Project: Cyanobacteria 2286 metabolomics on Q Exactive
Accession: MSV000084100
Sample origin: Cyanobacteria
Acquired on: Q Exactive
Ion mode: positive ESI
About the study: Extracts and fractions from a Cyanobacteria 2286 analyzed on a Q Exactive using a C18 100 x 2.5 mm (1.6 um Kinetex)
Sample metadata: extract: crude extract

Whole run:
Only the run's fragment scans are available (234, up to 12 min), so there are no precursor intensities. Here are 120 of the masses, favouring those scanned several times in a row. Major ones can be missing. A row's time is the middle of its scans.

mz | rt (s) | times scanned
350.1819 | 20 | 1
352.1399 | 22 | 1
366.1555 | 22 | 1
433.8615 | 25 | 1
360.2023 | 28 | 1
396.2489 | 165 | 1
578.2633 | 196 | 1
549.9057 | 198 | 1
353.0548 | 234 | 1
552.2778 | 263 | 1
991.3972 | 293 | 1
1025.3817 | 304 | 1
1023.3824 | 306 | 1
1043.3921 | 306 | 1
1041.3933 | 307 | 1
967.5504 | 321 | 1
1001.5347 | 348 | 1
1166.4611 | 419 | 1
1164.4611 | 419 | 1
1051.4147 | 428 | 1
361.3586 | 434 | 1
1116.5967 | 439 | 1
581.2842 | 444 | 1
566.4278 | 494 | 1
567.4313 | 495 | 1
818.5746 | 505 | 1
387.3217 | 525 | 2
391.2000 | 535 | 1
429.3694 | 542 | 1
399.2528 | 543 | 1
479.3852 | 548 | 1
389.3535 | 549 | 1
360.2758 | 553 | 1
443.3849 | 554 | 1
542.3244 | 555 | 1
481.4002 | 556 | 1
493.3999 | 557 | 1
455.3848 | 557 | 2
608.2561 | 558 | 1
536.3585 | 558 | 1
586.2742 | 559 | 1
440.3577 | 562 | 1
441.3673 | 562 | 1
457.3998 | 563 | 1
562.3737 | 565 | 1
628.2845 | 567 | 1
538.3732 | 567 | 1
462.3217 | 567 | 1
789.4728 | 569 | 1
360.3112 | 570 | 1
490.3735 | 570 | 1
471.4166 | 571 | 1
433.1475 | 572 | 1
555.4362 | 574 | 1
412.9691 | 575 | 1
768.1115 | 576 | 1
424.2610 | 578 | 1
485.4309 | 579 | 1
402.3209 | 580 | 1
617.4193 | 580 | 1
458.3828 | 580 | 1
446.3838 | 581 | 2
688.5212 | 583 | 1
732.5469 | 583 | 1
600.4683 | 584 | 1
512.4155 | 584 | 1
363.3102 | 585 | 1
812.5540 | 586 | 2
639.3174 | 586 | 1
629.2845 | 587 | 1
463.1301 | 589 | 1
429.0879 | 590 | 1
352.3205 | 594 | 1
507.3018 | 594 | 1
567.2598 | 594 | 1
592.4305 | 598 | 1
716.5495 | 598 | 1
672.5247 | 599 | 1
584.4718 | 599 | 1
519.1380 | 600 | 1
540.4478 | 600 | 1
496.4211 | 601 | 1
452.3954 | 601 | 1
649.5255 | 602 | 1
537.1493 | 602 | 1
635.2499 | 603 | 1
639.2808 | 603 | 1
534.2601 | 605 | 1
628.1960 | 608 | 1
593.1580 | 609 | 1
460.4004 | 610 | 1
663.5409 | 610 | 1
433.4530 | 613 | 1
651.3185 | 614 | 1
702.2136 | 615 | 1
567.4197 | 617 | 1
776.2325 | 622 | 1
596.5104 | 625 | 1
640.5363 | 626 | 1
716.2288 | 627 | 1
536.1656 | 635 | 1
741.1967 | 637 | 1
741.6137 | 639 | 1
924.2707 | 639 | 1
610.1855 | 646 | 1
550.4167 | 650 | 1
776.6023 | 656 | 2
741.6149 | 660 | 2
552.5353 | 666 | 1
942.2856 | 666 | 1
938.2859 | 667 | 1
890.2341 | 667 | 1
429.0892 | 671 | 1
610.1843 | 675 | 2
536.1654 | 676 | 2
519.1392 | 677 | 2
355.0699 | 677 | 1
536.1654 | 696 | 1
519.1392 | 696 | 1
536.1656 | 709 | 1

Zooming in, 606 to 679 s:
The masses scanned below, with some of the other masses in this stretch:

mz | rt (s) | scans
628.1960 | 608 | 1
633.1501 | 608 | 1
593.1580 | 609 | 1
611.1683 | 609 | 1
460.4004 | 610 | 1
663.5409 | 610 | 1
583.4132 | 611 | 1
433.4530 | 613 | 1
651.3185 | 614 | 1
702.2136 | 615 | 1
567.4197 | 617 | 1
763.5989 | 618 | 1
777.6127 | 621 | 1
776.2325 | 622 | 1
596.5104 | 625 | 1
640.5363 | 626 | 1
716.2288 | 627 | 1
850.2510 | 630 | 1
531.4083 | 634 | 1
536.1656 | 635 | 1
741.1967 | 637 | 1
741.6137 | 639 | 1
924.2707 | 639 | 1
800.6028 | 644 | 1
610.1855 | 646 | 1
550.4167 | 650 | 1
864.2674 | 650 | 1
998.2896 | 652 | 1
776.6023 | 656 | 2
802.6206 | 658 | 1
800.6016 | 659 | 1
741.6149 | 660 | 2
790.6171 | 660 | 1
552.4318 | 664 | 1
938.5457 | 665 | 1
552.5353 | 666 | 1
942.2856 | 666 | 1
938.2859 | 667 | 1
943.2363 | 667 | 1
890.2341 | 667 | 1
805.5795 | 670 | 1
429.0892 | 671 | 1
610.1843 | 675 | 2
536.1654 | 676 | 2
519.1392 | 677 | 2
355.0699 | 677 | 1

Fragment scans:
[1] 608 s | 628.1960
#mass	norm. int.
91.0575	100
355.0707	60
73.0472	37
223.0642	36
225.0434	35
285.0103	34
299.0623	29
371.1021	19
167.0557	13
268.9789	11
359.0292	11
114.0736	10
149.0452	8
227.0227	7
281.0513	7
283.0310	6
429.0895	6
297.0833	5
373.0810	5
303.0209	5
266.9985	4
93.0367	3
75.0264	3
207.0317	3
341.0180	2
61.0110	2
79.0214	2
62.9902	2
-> Likely siloxane background ion.

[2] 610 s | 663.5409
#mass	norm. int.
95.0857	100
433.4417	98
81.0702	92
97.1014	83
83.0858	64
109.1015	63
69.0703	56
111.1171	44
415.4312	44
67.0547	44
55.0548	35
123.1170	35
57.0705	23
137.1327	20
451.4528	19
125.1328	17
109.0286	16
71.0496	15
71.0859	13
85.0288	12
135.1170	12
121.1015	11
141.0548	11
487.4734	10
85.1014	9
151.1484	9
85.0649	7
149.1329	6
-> Ion formula probably C37H75O9+.
Assigned peaks: m/z 55.0548 C4H7+; m/z 57.0705 C4H9+; m/z 67.0547 C5H7+; m/z 69.0703 C5H9+; m/z 71.0496 C4H7O+; m/z 71.0859 C5H11+; m/z 81.0702 C6H9+; m/z 83.0858 C6H11+; m/z 85.0288 C4H5O2+; m/z 85.0649 C5H9O+; m/z 85.1014 C6H13+; m/z 95.0857 C7H11+; m/z 97.1014 C7H13+; m/z 109.0286 C6H5O2+; m/z 109.1015 C8H13+; m/z 111.1171 C8H15+; m/z 121.1015 C9H13+; m/z 123.1170 C9H15+; m/z 125.1328 C9H17+; m/z 135.1170 C10H15+; m/z 137.1327 C10H17+; m/z 141.0548 C7H9O3+; m/z 149.1329 C11H17+; m/z 151.1484 C11H19+; m/z 451.4528 C30H59O2+; m/z 487.4734 C30H63O4+ (C7H12O5 lost)

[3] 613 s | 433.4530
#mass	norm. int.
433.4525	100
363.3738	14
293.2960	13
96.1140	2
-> C29H57N2+; most likely C29H57N2 as [M]+. No structure assigned.
Ranked candidates for C29H57N2 [M]+: 1-decyl-3-pentyl-2-undecylimidazol-3-ium, CCCCCCCCCCCc1n(CCCCCCCCCC)cc[n+]1CCCCC: 13%; none of these: 87%
Assigned peaks: m/z 293.2960 C19H37N2+ (C10H20 lost); m/z 363.3738 C24H47N2+ (C5H10 lost); m/z 433.4525 C29H57N2+ precursor

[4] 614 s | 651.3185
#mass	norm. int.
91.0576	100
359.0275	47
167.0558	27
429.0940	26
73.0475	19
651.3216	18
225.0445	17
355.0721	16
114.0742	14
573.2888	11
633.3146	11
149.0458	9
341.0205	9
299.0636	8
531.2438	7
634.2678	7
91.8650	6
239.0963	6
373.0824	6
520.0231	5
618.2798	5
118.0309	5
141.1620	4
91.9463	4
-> Likely siloxane background ion.

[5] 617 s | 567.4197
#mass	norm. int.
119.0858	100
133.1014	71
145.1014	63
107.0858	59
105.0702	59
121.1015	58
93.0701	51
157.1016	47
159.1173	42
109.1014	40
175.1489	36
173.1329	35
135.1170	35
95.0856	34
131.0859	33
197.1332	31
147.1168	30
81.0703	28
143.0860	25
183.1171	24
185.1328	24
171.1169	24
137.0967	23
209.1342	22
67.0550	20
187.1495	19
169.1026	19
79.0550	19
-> Ion formula C40H55O2+; adduct and structure open. Class: Prenol lipids.
Assigned peaks: m/z 67.0550 C5H7+; m/z 79.0550 C6H7+; m/z 81.0703 C6H9+; m/z 93.0701 C7H9+; m/z 95.0856 C7H11+; m/z 105.0702 C8H9+; m/z 107.0858 C8H11+; m/z 109.1014 C8H13+; m/z 119.0858 C9H11+; m/z 121.1015 C9H13+; m/z 131.0859 C10H11+; m/z 133.1014 C10H13+; m/z 135.1170 C10H15+; m/z 137.0967 C9H13O+; m/z 143.0860 C11H11+; m/z 145.1014 C11H13+; m/z 147.1168 C11H15+; m/z 157.1016 C12H13+; m/z 159.1173 C12H15+; m/z 169.1026 C13H13+; m/z 171.1169 C13H15+; m/z 173.1329 C13H17+; m/z 175.1489 C13H19+; m/z 183.1171 C14H15+; m/z 185.1328 C14H17+; m/z 187.1495 C14H19+; m/z 197.1332 C15H17+; m/z 209.1342 C16H17+

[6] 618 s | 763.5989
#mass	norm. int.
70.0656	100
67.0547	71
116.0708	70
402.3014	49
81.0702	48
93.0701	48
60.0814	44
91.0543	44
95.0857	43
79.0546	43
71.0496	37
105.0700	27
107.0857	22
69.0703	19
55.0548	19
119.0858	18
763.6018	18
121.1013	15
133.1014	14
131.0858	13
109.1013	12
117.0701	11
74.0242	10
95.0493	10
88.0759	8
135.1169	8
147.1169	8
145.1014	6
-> Low-mass fragments fit 147.1169 C11H15+, 145.1014 C11H13+, 135.1169 C10H15+, 133.1014 C10H13+, 131.0858 C10H11+, 121.1013 C9H13+, 119.0858 C9H11+, 117.0701 C9H9+, 116.0708 C5H10NO2+, 109.1013 C8H13+, 107.0857 C8H11+, 105.0700 C8H9+, 95.0857 C7H11+, 93.0701 C7H9+, 91.0543 C7H7+, 88.0759 C4H10NO+, 81.0702 C6H9+, 79.0546 C6H7+, 74.0242 C2H4NO2+, 71.0496 C4H7O+, 70.0656 C4H8N+, 69.0703 C5H9+, 67.0547 C5H7+, 60.0814 C3H10N+, 55.0548 C4H7+. Often a marker: 91.0543 (benzyl or tropylium), 70.0656 (proline immonium); isomers are possible. Formula: undetermined. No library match.

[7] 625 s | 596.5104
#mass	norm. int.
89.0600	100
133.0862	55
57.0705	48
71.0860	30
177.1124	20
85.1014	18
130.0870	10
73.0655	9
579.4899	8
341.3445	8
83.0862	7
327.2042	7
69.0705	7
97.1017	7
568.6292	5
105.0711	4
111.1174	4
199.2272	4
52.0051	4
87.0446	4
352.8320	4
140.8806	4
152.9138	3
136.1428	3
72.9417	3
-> [M+NH4]+ of C32H66O8; a weak lead is CCCCCCCCCCCCCCCCCCOCCOCCOCCOCCOCCOCCOCCO or something close to it. Class: Organooxygen compounds.
Assigned peaks: m/z 57.0705 C4H9+; m/z 69.0705 C5H9+; m/z 71.0860 C5H11+; m/z 73.0655 C4H9O+; m/z 83.0862 C6H11+; m/z 85.1014 C6H13+; m/z 87.0446 C4H7O2+; m/z 97.1017 C7H13+; m/z 105.0711 C8H9+; m/z 111.1174 C8H15+

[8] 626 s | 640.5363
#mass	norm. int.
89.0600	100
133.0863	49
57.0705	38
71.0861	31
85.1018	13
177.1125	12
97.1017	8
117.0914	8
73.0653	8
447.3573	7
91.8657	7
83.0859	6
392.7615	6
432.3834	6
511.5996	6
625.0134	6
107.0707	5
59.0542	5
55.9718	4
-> [M+NH4]+ of C34H70O9; a weak lead is CCCCCCCCCCCCCCCCCCOCCOCCOCCOCCOCCOCCOCCOCCO or something close to it. Class: Organooxygen compounds.
Assigned peaks: m/z 57.0705 C4H9+; m/z 71.0861 C5H11+; m/z 73.0653 C4H9O+; m/z 83.0859 C6H11+; m/z 85.1018 C6H13+; m/z 97.1017 C7H13+; m/z 107.0707 C4H11O3+; m/z 117.0914 C6H13O2+

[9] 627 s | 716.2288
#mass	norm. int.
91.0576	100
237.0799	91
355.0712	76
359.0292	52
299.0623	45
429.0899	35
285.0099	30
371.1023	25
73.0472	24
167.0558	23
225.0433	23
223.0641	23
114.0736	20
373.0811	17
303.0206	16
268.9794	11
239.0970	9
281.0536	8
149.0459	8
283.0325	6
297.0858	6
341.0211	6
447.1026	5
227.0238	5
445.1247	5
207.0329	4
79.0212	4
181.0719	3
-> Likely siloxane background ion.

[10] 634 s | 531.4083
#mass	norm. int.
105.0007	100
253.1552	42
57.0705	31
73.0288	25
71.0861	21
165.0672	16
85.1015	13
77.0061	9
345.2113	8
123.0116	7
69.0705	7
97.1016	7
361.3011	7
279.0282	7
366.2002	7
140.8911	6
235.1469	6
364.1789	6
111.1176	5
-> [M+H]+ of C30H58O5S; probably CCCCCCCCCCCCOC(=O)CCSCCC(=O)OCCCCCCC(O)CCCCC or a near isomer. Class: Carboxylic acids and derivatives.
Assigned peaks: m/z 57.0705 C4H9+; m/z 69.0705 C5H9+; m/z 71.0861 C5H11+; m/z 73.0288 C3H5O2+; m/z 77.0061 C2H5OS+; m/z 85.1015 C6H13+; m/z 97.1016 C7H13+; m/z 105.0007 C3H5O2S+; m/z 111.1176 C8H15+; m/z 123.0116 C3H7O3S+; m/z 345.2113 C18H33O4S+ (C12H26O lost)

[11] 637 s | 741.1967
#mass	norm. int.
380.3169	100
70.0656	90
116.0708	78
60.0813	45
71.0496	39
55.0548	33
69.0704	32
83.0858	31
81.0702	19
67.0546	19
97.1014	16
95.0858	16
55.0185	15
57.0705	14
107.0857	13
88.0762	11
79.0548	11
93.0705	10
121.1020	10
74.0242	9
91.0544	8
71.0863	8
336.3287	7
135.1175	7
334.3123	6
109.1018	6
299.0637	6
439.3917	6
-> Low-mass fragments fit 135.1175 C10H15+, 121.1020 C9H13+, 116.0708 C5H10NO2+, 109.1018 C8H13+, 107.0857 C8H11+, 97.1014 C7H13+, 95.0858 C7H11+, 93.0705 C7H9+, 91.0544 C7H7+, 88.0762 C4H10NO+, 83.0858 C6H11+, 81.0702 C6H9+, 79.0548 C6H7+, 74.0242 C2H4NO2+, 71.0863 C5H11+, 71.0496 C4H7O+, 70.0656 C4H8N+, 69.0704 C5H9+, 67.0546 C5H7+, 60.0813 C3H10N+, 57.0705 C4H9+, 55.0548 C4H7+, 55.0185 C3H3O+. Often a marker: 70.0656 (proline immonium); isomers are possible. Formula: undetermined. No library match.

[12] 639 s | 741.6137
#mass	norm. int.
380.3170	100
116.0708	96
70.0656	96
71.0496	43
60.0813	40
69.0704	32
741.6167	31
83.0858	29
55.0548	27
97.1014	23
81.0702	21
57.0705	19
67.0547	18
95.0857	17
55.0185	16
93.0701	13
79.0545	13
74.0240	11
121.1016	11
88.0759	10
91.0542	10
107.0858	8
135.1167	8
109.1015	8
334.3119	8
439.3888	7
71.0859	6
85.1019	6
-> Low-mass fragments fit 135.1167 C10H15+, 121.1016 C9H13+, 116.0708 C5H10NO2+, 109.1015 C8H13+, 107.0858 C8H11+, 97.1014 C7H13+, 95.0857 C7H11+, 93.0701 C7H9+, 91.0542 C7H7+, 88.0759 C4H10NO+, 85.1019 C6H13+, 83.0858 C6H11+, 81.0702 C6H9+, 79.0545 C6H7+, 74.0240 C2H4NO2+, 71.0859 C5H11+, 71.0496 C4H7O+, 70.0656 C4H8N+, 69.0704 C5H9+, 67.0547 C5H7+, 60.0813 C3H10N+, 57.0705 C4H9+, 55.0548 C4H7+, 55.0185 C3H3O+. Often a marker: 70.0656 (proline immonium); isomers are possible. Ranked ion formulas (unconfirmed): C46H81N2O5+, score 0.12. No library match.

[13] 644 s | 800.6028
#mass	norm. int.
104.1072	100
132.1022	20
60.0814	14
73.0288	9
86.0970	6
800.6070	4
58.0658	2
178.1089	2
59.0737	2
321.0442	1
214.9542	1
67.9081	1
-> Ion formula probably C48H82NO8+.
Assigned peaks: m/z 60.0814 C3H10N+; m/z 73.0288 C3H5O2+; m/z 86.0970 C5H12N+; m/z 104.1072 C5H14NO+; m/z 132.1022 C6H14NO2+; m/z 800.6070 C48H82NO8+ precursor

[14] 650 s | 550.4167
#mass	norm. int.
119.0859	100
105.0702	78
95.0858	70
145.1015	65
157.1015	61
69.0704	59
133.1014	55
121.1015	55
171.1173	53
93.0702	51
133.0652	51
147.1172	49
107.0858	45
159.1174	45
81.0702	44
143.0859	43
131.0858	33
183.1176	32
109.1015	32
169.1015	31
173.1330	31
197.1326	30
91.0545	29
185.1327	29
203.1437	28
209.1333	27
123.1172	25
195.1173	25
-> Low-mass fragments fit 173.1330 C13H17+, 171.1173 C13H15+, 169.1015 C13H13+, 159.1174 C12H15+, 157.1015 C12H13+, 147.1172 C11H15+, 145.1015 C11H13+, 143.0859 C11H11+, 133.1014 C10H13+, 131.0858 C10H11+, 123.1172 C9H15+, 121.1015 C9H13+, 119.0859 C9H11+, 109.1015 C8H13+, 107.0858 C8H11+, 105.0702 C8H9+, 95.0858 C7H11+, 93.0702 C7H9+, 91.0545 C7H7+, 81.0702 C6H9+, 69.0704 C5H9+. Often a marker: 91.0545 (benzyl or tropylium); isomers are possible. Formula: undetermined. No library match.

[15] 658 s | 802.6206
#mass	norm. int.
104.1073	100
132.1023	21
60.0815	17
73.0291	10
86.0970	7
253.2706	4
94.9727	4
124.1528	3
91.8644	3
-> C48H84NO8+; most likely C48H83NO8 as [M+H]+. No structure assigned. Class: Glycerolipids.
Assigned peaks: m/z 60.0815 C3H10N+; m/z 73.0291 C3H5O2+; m/z 86.0970 C5H12N+; m/z 104.1073 C5H14NO+; m/z 132.1023 C6H14NO2+

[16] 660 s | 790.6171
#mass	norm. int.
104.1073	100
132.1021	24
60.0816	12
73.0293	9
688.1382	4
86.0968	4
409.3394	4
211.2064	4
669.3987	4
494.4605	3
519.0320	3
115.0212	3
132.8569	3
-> Ion formula C47H84NO8+; adduct and structure open. Class: Glycerolipids.
Assigned peaks: m/z 60.0816 C3H10N+; m/z 73.0293 C3H5O2+; m/z 86.0968 C5H12N+; m/z 104.1073 C5H14NO+; m/z 132.1021 C6H14NO2+

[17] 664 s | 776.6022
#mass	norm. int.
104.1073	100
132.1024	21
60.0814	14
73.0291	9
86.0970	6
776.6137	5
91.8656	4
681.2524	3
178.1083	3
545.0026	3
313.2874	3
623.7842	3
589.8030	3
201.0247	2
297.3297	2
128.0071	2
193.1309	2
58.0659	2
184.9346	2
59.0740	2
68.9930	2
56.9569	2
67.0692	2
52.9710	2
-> Ion formula probably C46H82NO8+.
Assigned peaks: m/z 60.0814 C3H10N+; m/z 73.0291 C3H5O2+; m/z 86.0970 C5H12N+; m/z 104.1073 C5H14NO+; m/z 132.1024 C6H14NO2+; m/z 776.6137 C46H82NO8+ precursor

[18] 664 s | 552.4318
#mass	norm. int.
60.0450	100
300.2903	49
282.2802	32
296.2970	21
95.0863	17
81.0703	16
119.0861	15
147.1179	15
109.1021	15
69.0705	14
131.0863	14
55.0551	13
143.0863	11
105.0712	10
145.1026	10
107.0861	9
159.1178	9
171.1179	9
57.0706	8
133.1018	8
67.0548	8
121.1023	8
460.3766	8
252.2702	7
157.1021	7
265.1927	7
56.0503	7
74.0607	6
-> Low-mass fragments fit 171.1179 C13H15+, 159.1178 C12H15+, 157.1021 C12H13+, 147.1179 C11H15+, 143.0863 C11H11+, 133.1018 C10H13+, 131.0863 C10H11+, 121.1023 C9H13+, 119.0861 C9H11+, 109.1021 C8H13+, 107.0861 C8H11+, 95.0863 C7H11+, 81.0703 C6H9+, 74.0607 C3H8NO+, 69.0705 C5H9+, 67.0548 C5H7+, 60.0450 C2H6NO+, 57.0706 C4H9+, 56.0503 C3H6N+, 55.0551 C4H7+. Formula: undetermined. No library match.

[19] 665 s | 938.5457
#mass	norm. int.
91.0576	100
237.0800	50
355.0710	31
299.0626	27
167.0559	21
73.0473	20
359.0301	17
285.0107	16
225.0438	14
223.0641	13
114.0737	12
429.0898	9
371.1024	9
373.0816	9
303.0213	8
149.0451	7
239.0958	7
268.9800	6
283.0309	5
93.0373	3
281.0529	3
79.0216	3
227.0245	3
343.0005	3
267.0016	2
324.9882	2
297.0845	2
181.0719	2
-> Likely siloxane background ion.

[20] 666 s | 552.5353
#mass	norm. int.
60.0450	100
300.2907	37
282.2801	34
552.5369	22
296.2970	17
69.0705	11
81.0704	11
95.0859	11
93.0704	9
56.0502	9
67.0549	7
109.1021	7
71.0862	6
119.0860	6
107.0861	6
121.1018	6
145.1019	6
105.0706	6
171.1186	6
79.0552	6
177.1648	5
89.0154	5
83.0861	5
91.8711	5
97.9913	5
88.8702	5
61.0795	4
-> C35H70NO3+; most likely C35H71NO4 as [M+H-H2O]+. No structure assigned. This scan alone may not settle the call.
Assigned peaks: m/z 56.0502 C3H6N+; m/z 60.0450 C2H6NO+; m/z 67.0549 C5H7+; m/z 69.0705 C5H9+; m/z 71.0862 C5H11+; m/z 79.0552 C6H7+; m/z 81.0704 C6H9+; m/z 83.0861 C6H11+; m/z 93.0704 C7H9+; m/z 95.0859 C7H11+; m/z 105.0706 C8H9+; m/z 107.0861 C8H11+; m/z 109.1021 C8H13+; m/z 119.0860 C9H11+; m/z 121.1018 C9H13+; m/z 145.1019 C11H13+; m/z 177.1648 C13H21+; m/z 282.2801 C18H36NO+; m/z 296.2970 C19H38NO+; m/z 300.2907 C18H38NO2+; m/z 552.5369 C35H70NO3+ precursor

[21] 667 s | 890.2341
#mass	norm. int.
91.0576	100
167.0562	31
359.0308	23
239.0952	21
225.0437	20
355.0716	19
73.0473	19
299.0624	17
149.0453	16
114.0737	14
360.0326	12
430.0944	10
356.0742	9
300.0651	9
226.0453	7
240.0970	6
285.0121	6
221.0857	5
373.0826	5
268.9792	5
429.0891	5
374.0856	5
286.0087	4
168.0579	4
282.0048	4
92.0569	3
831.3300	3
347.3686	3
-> Likely siloxane background ion.

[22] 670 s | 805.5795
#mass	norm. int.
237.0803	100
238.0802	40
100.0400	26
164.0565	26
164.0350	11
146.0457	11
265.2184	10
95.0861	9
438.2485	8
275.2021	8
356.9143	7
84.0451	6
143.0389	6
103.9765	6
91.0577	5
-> Low-mass fragments fit 100.0400 C4H6NO2+, 95.0861 C7H11+, 84.0451 C4H6NO+. Formula: undetermined. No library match.

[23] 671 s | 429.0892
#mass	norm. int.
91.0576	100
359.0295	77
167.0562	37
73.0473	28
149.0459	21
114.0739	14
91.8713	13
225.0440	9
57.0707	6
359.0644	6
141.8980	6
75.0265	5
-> Likely siloxane background ion.

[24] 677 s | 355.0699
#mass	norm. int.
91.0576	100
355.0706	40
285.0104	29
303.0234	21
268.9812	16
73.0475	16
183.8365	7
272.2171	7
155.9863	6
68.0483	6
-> Likely siloxane background ion.

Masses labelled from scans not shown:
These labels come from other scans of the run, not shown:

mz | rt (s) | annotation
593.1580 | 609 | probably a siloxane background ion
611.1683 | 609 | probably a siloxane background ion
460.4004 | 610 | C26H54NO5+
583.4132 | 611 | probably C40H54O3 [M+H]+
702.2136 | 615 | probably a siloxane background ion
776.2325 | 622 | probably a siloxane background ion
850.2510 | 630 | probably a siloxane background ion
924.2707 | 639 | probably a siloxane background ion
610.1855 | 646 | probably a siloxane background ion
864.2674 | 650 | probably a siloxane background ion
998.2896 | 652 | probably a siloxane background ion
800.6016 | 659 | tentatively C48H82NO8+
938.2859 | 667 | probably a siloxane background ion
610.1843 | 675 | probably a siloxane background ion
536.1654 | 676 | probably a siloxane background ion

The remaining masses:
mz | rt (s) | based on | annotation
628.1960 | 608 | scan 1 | probably a siloxane background ion
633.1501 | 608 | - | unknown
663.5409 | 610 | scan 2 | tentatively C37H75O9+
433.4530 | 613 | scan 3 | probably C29H57N2 [M]+
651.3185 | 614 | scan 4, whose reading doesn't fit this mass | unknown
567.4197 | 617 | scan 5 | C40H55O2+
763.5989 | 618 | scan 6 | unknown
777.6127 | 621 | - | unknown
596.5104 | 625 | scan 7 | tentatively CCCCCCCCCCCCCCCCCCOCCOCCOCCOCCOCCOCCOCCO or an isomer, C32H66O8 [M+NH4]+, usually a lab contaminant
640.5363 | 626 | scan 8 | tentatively CCCCCCCCCCCCCCCCCCOCCOCCOCCOCCOCCOCCOCCOCCO or an isomer, C34H70O9 [M+NH4]+, usually a lab contaminant
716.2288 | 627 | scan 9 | probably a siloxane background ion
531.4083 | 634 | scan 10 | likely CCCCCCCCCCCCOC(=O)CCSCCC(=O)OCCCCCCC(O)CCCCC or an isomer, C30H58O5S [M+H]+, usually a lab contaminant
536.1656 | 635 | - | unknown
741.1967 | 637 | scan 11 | unknown
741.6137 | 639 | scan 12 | unknown
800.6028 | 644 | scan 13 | tentatively C48H82NO8+
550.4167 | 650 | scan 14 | unknown
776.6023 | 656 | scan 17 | tentatively C46H82NO8+
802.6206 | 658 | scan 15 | probably C48H83NO8 [M+H]+
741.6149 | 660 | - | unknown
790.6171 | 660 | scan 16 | C47H84NO8+
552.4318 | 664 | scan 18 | unknown
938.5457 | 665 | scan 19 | probably a siloxane background ion
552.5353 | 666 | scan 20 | probably C35H71NO4 [M+H-H2O]+
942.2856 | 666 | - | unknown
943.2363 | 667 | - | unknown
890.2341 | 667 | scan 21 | probably a siloxane background ion
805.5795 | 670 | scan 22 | unknown
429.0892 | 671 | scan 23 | probably a siloxane background ion
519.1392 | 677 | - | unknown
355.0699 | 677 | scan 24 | probably a siloxane background ion